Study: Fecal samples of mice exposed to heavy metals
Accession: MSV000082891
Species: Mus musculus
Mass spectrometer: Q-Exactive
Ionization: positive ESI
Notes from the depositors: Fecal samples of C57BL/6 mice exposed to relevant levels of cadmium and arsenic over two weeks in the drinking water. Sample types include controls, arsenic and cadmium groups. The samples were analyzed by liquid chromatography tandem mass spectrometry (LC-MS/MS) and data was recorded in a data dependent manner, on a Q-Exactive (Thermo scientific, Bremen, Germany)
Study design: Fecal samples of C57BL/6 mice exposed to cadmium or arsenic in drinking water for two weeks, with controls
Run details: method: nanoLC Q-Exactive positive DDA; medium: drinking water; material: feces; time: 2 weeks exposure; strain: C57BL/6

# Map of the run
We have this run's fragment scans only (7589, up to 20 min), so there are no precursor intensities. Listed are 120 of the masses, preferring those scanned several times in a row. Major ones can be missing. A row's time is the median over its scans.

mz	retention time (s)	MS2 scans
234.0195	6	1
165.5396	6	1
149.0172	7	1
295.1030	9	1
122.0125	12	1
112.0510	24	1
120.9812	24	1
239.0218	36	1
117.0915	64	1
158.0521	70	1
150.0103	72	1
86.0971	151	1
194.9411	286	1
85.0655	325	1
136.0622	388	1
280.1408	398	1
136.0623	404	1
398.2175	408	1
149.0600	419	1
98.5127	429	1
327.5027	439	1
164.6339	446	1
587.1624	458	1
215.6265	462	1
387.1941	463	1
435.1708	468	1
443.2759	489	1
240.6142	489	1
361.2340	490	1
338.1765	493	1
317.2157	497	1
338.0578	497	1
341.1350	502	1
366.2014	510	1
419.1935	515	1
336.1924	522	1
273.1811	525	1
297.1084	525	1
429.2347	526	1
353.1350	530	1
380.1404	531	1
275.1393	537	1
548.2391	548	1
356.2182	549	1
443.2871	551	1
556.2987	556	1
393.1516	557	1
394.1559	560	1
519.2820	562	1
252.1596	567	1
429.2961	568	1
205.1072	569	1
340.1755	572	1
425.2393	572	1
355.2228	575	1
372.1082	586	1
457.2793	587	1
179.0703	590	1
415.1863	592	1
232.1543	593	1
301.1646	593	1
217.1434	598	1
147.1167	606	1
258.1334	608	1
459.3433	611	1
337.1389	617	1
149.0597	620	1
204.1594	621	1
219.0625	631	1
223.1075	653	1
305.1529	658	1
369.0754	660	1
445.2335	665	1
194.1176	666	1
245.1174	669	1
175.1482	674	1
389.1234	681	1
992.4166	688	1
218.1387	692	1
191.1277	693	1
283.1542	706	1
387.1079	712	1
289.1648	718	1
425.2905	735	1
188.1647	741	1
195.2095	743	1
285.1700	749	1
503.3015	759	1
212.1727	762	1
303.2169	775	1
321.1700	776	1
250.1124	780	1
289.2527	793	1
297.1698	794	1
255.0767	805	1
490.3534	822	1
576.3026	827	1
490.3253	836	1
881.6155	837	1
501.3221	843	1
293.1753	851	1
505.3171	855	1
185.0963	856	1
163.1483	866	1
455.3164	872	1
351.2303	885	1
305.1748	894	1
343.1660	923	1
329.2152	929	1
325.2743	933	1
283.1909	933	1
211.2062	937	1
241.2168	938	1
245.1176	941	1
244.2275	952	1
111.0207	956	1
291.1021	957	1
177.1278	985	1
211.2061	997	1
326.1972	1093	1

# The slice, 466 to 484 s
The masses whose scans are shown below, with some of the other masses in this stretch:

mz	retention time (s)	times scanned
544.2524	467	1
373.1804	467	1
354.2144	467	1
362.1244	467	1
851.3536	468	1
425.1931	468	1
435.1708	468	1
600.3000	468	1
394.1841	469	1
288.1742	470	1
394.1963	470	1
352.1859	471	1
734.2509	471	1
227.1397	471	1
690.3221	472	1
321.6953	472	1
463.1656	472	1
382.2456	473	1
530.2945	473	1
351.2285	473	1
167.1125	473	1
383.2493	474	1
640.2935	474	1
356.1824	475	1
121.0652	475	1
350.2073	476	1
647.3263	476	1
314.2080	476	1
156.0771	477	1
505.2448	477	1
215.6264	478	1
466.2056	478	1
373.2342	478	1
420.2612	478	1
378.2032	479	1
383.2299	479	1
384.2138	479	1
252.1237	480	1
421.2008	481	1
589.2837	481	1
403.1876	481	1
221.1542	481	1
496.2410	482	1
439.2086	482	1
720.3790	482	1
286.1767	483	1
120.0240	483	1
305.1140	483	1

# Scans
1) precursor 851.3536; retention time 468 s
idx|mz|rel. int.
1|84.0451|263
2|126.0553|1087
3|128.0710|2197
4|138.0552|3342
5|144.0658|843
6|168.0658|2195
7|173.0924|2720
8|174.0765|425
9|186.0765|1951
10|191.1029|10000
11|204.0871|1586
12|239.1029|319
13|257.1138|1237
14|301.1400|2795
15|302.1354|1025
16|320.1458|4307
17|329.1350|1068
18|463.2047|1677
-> C34H55N6O19+; most likely C34H54N6O19 as [M+H]+. No structure assigned. Estimated probability 0.94. Likely class: Carboxylic acids and derivatives.
Chance of each structure for C34H54N6O19 [M+H]+: (NAG)(anNAM)-Aem, CC(=O)NC1C(OC2C3COC(O3)C(NC(C)=O)C2OC(C)C(=O)NC(C)C(=O)NC(CCC(=O)NC(CCCC(N)C(=O)O)C(=O)O)C(=O)O)OC(CO)C(O)C1O 0.06; CC(=O)NC1C(OC2C3COC(O3)C(NC(C)=O)C2OC(C)C(=O)NC(C)C(=O)NC(CCC(=O)O)C(=O)NC(CCCC(N)C(=O)O)C(=O)O)OC(CO)C(O)C1O 0.05; something else 0.89

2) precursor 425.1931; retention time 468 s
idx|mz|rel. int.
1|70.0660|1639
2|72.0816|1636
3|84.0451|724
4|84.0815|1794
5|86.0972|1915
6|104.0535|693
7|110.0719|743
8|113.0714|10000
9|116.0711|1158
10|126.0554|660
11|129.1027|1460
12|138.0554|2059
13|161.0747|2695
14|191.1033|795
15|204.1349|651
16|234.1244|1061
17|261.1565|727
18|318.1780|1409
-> Low-mass fragments fit 113.0714 C5H9N2O+, 86.0972 C5H12N+, 84.0815 C5H10N+, 72.0816 C4H10N+, 70.0660 C4H8N+. Often a marker: 86.0972 (leucine or isoleucine immonium), 84.0815 (lysine or pipecolate immonium), 70.0660 (proline immonium); isomers are possible.

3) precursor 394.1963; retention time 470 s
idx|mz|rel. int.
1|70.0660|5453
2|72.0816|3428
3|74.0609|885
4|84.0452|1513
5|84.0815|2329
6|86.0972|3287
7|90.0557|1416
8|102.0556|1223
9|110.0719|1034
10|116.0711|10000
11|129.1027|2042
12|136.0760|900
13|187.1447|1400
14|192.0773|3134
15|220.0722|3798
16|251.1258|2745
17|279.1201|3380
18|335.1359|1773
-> Low-mass fragments fit 116.0711 C5H10NO2+, 86.0972 C5H12N+, 84.0815 C5H10N+, 72.0816 C4H10N+, 70.0660 C4H8N+. Often a marker: 86.0972 (leucine or isoleucine immonium), 84.0815 (lysine or pipecolate immonium), 70.0660 (proline immonium); isomers are possible.

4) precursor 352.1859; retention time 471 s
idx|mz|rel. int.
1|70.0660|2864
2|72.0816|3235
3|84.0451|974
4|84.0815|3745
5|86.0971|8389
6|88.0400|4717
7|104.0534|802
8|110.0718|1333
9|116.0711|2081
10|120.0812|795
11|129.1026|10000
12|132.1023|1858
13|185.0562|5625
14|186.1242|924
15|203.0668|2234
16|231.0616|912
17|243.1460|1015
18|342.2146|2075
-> C17H26N3O5+; most likely C17H25N3O5 as [M+H]+. No structure assigned. A better scan would help confirm this. Estimated probability 0.81.
Chance of each structure for C17H25N3O5 [M+H]+: Gly-Leu-Tyr, CC(C)CC(NC(=O)CN)C(=O)NC(Cc1ccc(O)cc1)C(=O)O 0.11; Gly-Ile-Tyr, CCC(C)C(NC(=O)CN)C(=O)NC(Cc1ccc(O)cc1)C(=O)O 0.04; something else 0.85

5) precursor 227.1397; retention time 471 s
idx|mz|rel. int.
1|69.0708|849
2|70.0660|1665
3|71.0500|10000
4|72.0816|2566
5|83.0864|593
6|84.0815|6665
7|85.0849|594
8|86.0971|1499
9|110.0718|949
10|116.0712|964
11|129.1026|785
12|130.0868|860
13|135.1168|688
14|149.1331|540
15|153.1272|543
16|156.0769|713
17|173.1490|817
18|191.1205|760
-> Ion formula probably C11H19N2O3+. The call may need more than this one scan. Estimated probability 0.80.

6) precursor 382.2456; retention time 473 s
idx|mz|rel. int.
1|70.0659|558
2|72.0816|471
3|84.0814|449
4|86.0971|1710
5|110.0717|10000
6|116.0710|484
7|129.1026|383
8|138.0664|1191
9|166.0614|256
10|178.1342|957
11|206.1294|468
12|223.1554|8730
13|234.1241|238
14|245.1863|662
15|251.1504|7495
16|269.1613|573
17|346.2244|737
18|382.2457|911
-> C18H32N5O4+; most likely C18H31N5O4 as [M+H]+. No structure assigned. Estimated probability 0.99.
Chance of each structure for C18H31N5O4 [M+H]+: CC(C)CC(NC(=O)C(CC(C)C)NC(=O)C(N)Cc1cnc[nH]1)C(=O)O 0.16; CCC(C)C(NC(=O)C(CC(C)C)NC(=O)C(N)Cc1cnc[nH]1)C(=O)O 0.08; CCC(C)C(NC(=O)C(NC(=O)C(N)Cc1cnc[nH]1)C(C)CC)C(=O)O 0.08; CCC(C)C(NC(=O)C(N)Cc1cnc[nH]1)C(=O)NC(CC(C)C)C(=O)O 0.06; something else 0.62

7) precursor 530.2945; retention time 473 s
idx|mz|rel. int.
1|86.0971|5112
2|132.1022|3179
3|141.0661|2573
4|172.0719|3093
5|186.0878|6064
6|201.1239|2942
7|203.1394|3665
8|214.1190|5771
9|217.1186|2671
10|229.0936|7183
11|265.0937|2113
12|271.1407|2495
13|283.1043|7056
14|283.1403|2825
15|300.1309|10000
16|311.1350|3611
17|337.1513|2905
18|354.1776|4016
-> Low-mass fragments fit 172.0719 C6H10N3O3+, 141.0661 C6H9N2O2+, 86.0971 C5H12N+. Often a marker: 86.0971 (leucine or isoleucine immonium); isomers are possible.

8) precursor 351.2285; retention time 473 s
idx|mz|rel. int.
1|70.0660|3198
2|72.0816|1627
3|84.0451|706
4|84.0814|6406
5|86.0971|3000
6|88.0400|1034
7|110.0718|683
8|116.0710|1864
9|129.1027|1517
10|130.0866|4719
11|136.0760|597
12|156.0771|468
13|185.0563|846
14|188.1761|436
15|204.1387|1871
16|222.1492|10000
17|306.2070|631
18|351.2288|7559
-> C19H31N2O4+; most likely C19H30N2O4 as [M+H]+. No structure assigned. Estimated probability 0.75.

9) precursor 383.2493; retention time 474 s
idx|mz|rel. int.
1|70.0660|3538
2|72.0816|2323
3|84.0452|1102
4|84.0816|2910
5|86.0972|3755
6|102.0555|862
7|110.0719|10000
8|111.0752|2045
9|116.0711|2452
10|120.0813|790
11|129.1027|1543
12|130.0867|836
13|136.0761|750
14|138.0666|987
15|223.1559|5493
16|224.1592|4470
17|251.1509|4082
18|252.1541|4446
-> Tentatively CCC(C)C(NC(=O)C(Cc1cnc[nH]1)NC(=O)C(N)CC(C)C)C(=O)O or a related isomer (C18H31N5O4, [M+H]+). Estimated probability 0.52. Likely class: Polypeptides. The selected precursor is its M+1 isotope peak.

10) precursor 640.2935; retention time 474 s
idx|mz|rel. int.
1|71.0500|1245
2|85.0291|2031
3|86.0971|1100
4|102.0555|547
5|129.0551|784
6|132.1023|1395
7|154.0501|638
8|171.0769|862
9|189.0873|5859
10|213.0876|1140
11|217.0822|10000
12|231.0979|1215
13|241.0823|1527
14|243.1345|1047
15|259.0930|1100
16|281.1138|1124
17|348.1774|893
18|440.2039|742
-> Low-mass fragments fit 171.0769 C7H11N2O3+, 129.0551 C6H9O3+, 86.0971 C5H12N+, 85.0291 C4H5O2+, 71.0500 C4H7O+.

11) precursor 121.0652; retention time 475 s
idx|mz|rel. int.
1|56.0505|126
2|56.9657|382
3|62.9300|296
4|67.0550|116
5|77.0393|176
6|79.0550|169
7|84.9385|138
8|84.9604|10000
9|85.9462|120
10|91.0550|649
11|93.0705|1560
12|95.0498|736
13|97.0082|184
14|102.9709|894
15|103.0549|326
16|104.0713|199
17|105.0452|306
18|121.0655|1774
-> Composition C8H9O+; not identified further. A better scan would help confirm this. Much of the strong signal is not assigned to this ion.

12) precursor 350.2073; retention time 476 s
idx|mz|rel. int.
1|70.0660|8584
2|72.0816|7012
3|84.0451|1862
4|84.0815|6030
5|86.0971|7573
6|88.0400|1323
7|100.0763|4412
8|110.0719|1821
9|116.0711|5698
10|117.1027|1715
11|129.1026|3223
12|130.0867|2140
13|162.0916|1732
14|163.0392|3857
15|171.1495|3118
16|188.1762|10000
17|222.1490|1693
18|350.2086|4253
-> C18H28N3O4+; most likely C18H27N3O4 as [M+H]+. No structure assigned. Estimated probability 0.94.
Chance of each structure for C18H27N3O4 [M+H]+: CC(=O)NCCCNCCCCNC(=O)C=Cc1ccc(O)c(O)c1 (in silico) 0.13; something else 0.87

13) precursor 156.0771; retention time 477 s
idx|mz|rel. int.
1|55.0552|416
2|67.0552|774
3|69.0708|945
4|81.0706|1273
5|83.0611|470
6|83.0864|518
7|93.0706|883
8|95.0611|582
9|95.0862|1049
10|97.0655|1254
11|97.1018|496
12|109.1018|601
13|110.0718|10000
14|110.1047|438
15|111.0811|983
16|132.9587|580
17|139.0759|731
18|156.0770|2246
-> Tentatively histidine, NC(Cc1c[nH]cn1)C(=O)O or a related isomer (C6H9N3O2, [M+H]+). Estimated probability 0.62.
Chance of each structure for C6H9N3O2 [M+H]+: histidine, NC(Cc1c[nH]cn1)C(=O)O 0.24; something else 0.76

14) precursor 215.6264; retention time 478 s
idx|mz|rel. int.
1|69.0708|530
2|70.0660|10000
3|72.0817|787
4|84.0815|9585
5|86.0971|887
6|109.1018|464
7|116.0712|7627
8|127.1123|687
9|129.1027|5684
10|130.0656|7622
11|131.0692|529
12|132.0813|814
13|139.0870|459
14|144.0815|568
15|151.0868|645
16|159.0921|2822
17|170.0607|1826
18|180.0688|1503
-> Unassigned.

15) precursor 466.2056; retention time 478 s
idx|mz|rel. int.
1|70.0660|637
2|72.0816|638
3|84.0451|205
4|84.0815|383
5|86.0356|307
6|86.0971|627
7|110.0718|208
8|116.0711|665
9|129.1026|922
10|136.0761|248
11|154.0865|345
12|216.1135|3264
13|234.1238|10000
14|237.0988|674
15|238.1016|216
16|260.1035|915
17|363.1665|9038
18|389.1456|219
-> Ion formula probably C19H28N7O7+. This ion alone may not settle the call. Estimated probability 0.68.

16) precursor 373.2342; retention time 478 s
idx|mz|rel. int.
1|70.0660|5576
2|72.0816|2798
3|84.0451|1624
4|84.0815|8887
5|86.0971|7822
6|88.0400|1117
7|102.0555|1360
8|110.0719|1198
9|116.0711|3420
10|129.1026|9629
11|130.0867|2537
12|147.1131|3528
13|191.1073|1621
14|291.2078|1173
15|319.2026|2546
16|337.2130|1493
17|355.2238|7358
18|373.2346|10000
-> Ion formula probably C18H33N2O6+. The call may need more than this one scan. Estimated probability 0.55.
Chance of each structure for C18H32N2O6 [M+H]+: O=C(O)CCCCC(=O)NCCCCCCNC(=O)CCCCC(=O)O 0.20; something else 0.80

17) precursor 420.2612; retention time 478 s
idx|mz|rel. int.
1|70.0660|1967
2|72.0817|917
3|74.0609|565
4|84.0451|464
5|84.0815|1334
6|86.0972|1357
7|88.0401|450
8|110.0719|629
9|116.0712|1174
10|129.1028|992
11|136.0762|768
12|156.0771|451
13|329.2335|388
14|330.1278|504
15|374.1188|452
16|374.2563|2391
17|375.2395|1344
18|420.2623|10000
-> Tentative formulas, best first: C21H34N5O4+, score 0.42. Precursor loses CH3NO to 375.2395, CH2O2 to 374.2563. Low-mass fragments fit 129.1028 C6H13N2O+, 116.0712 C5H10NO2+, 86.0972 C5H12N+, 84.0815 C5H10N+, 70.0660 C4H8N+. Often a marker: 86.0972 (leucine or isoleucine immonium), 84.0815 (lysine or pipecolate immonium), 70.0660 (proline immonium); isomers are possible.

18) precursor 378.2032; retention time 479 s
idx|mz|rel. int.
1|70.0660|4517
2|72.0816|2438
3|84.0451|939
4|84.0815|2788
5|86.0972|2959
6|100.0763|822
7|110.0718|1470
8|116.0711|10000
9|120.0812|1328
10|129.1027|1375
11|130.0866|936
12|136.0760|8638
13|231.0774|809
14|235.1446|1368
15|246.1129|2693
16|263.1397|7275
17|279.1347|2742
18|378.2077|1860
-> Tentatively Val-Tyr-Pro, CC(C)C(N)C(=O)NC(Cc1ccc(O)cc1)C(=O)N1CCCC1C(=O)O or a related isomer (C19H27N3O5, [M+H]+). Estimated probability 0.51.
Chance of each structure for C19H27N3O5 [M+H]+: Val-Tyr-Pro, CC(C)C(N)C(=O)NC(Cc1ccc(O)cc1)C(=O)N1CCCC1C(=O)O 0.08; Tyr-Val-Pro, CC(C)C(NC(=O)C(N)Cc1ccc(O)cc1)C(=O)N1CCCC1C(=O)O 0.07; something else 0.85

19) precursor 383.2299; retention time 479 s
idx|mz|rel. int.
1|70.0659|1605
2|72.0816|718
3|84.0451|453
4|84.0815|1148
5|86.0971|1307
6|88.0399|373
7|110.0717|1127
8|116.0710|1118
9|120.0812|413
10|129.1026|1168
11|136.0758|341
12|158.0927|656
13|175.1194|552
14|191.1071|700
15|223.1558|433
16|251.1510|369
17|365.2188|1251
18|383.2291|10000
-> C18H31N4O5+; most likely C18H30N4O5 as [M+H]+. No structure assigned. A better scan would help confirm this. Estimated probability 0.71.

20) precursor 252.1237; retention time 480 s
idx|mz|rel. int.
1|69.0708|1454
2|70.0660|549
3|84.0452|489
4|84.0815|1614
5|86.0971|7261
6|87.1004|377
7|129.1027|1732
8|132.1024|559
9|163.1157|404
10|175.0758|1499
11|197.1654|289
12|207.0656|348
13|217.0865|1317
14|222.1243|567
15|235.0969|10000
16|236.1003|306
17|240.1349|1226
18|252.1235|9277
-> Composition C13H18NO4+; not identified further. Estimated probability 1.00.

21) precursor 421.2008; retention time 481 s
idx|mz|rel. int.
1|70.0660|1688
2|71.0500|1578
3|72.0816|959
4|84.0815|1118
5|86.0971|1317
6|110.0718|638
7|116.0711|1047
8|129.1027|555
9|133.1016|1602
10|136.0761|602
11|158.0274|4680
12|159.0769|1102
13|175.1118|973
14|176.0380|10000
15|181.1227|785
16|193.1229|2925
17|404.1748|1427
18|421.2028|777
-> Tentative formulas, best first: C18H33N2O7S+, score 0.86. Precursor loses NH3 to 404.1748. Low-mass fragments fit 133.1016 C10H13+, 86.0971 C5H12N+, 84.0815 C5H10N+, 71.0500 C4H7O+, 70.0660 C4H8N+. Often a marker: 70.0660 (proline immonium); isomers are possible.

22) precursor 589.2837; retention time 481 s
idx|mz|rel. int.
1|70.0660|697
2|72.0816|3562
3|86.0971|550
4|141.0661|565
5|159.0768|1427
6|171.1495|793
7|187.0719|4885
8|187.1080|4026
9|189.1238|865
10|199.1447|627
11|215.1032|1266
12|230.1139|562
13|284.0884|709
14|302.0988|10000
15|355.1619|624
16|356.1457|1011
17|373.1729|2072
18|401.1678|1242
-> Low-mass fragments fit 159.0768 C6H11N2O3+, 141.0661 C6H9N2O2+, 86.0971 C5H12N+, 72.0816 C4H10N+, 70.0660 C4H8N+.

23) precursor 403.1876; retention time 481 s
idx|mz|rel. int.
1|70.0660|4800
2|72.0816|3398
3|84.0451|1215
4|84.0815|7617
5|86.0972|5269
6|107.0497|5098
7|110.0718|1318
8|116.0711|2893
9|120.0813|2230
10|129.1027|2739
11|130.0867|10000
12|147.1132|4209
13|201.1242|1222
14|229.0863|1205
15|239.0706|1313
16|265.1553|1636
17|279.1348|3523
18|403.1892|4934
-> Tentative formulas, best first: C21H27N2O6+, score 0.74. Top candidate: [M+H]+ of C21H26N2O6. Low-mass fragments fit 147.1132 C6H15N2O2+, 107.0497 C7H7O+, 86.0972 C5H12N+, 84.0815 C5H10N+, 70.0660 C4H8N+. Often a marker: 86.0972 (leucine or isoleucine immonium), 84.0815 (lysine or pipecolate immonium), 70.0660 (proline immonium); isomers are possible.

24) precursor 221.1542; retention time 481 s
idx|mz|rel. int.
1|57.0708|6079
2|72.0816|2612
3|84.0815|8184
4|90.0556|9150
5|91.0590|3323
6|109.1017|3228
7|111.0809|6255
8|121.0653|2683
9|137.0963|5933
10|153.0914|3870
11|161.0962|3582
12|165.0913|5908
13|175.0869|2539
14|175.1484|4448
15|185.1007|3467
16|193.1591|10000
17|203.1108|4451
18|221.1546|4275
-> The ion at 111.0809 would be the monomer if this is a proton-bound dimer. Precursor loses CO to 193.1591, CH2O2 to 175.1484, C4H8 to 165.0913, C5H8 to 153.0914. Low-mass fragments fit 121.0653 C8H9O+, 111.0809 C7H11O+, 109.1017 C8H13+, 84.0815 C5H10N+, 57.0708 C4H9+. Often a marker: 84.0815 (lysine or pipecolate immonium); isomers are possible.

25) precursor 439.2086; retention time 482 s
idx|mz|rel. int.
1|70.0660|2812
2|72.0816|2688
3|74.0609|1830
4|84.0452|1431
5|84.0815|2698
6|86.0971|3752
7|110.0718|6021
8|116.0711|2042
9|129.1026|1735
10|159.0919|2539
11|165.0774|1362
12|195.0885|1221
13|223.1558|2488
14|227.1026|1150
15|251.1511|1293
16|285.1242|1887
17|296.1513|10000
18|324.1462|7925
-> [M+H]+ of C22H26N6O4; probably NC(Cc1cnc[nH]1)C(=O)NC(Cc1c[nH]c2ccccc12)C(=O)N1CCCC1C(=O)O or a near isomer. Estimated probability 0.75.

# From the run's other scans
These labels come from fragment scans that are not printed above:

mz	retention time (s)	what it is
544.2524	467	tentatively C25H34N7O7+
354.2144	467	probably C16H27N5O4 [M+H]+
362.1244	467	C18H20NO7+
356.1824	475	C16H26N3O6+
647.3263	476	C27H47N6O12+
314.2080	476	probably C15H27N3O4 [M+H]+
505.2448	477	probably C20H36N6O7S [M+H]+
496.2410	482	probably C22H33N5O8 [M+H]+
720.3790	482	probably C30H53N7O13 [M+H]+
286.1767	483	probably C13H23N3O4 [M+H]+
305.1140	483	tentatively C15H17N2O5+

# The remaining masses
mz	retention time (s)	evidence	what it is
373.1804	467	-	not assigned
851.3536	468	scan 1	probably C34H54N6O19 [M+H]+
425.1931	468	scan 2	not assigned
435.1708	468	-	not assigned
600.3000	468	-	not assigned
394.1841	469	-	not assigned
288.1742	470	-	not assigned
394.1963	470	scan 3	not assigned
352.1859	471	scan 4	probably C17H25N3O5 [M+H]+
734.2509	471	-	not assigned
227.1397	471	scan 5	tentatively C11H19N2O3+
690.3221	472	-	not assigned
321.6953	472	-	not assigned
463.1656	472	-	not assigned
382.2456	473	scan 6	probably C18H31N5O4 [M+H]+
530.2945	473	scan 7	not assigned
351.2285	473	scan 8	probably C19H30N2O4 [M+H]+
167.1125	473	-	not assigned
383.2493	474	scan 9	perhaps an isotope peak of C18H32N5O4+
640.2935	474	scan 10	not assigned
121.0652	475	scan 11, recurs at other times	probably C8H9O+ (the spectrum may be mixed) (perhaps background, or a peak's tail)
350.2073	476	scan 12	probably C18H27N3O4 [M+H]+
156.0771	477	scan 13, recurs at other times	tentatively histidine or an isomer, C6H9N3O2 [M+H]+ (perhaps background, or a peak's tail)
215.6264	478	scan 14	not assigned
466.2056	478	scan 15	tentatively C19H28N7O7+
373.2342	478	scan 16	tentatively C18H33N2O6+
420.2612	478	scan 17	not assigned
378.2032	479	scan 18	tentatively Val-Tyr-Pro or an isomer, C19H27N3O5 [M+H]+
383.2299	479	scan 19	probably C18H30N4O5 [M+H]+
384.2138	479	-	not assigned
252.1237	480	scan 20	C13H18NO4+
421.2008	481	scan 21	not assigned
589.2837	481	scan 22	not assigned
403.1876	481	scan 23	not assigned
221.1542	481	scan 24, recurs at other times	not assigned (perhaps background, or a peak's tail)
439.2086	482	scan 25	likely NC(Cc1cnc[nH]1)C(=O)NC(Cc1c[nH]c2ccccc12)C(=O)N1CCCC1C(=O)O or an isomer, C22H26N6O4 [M+H]+
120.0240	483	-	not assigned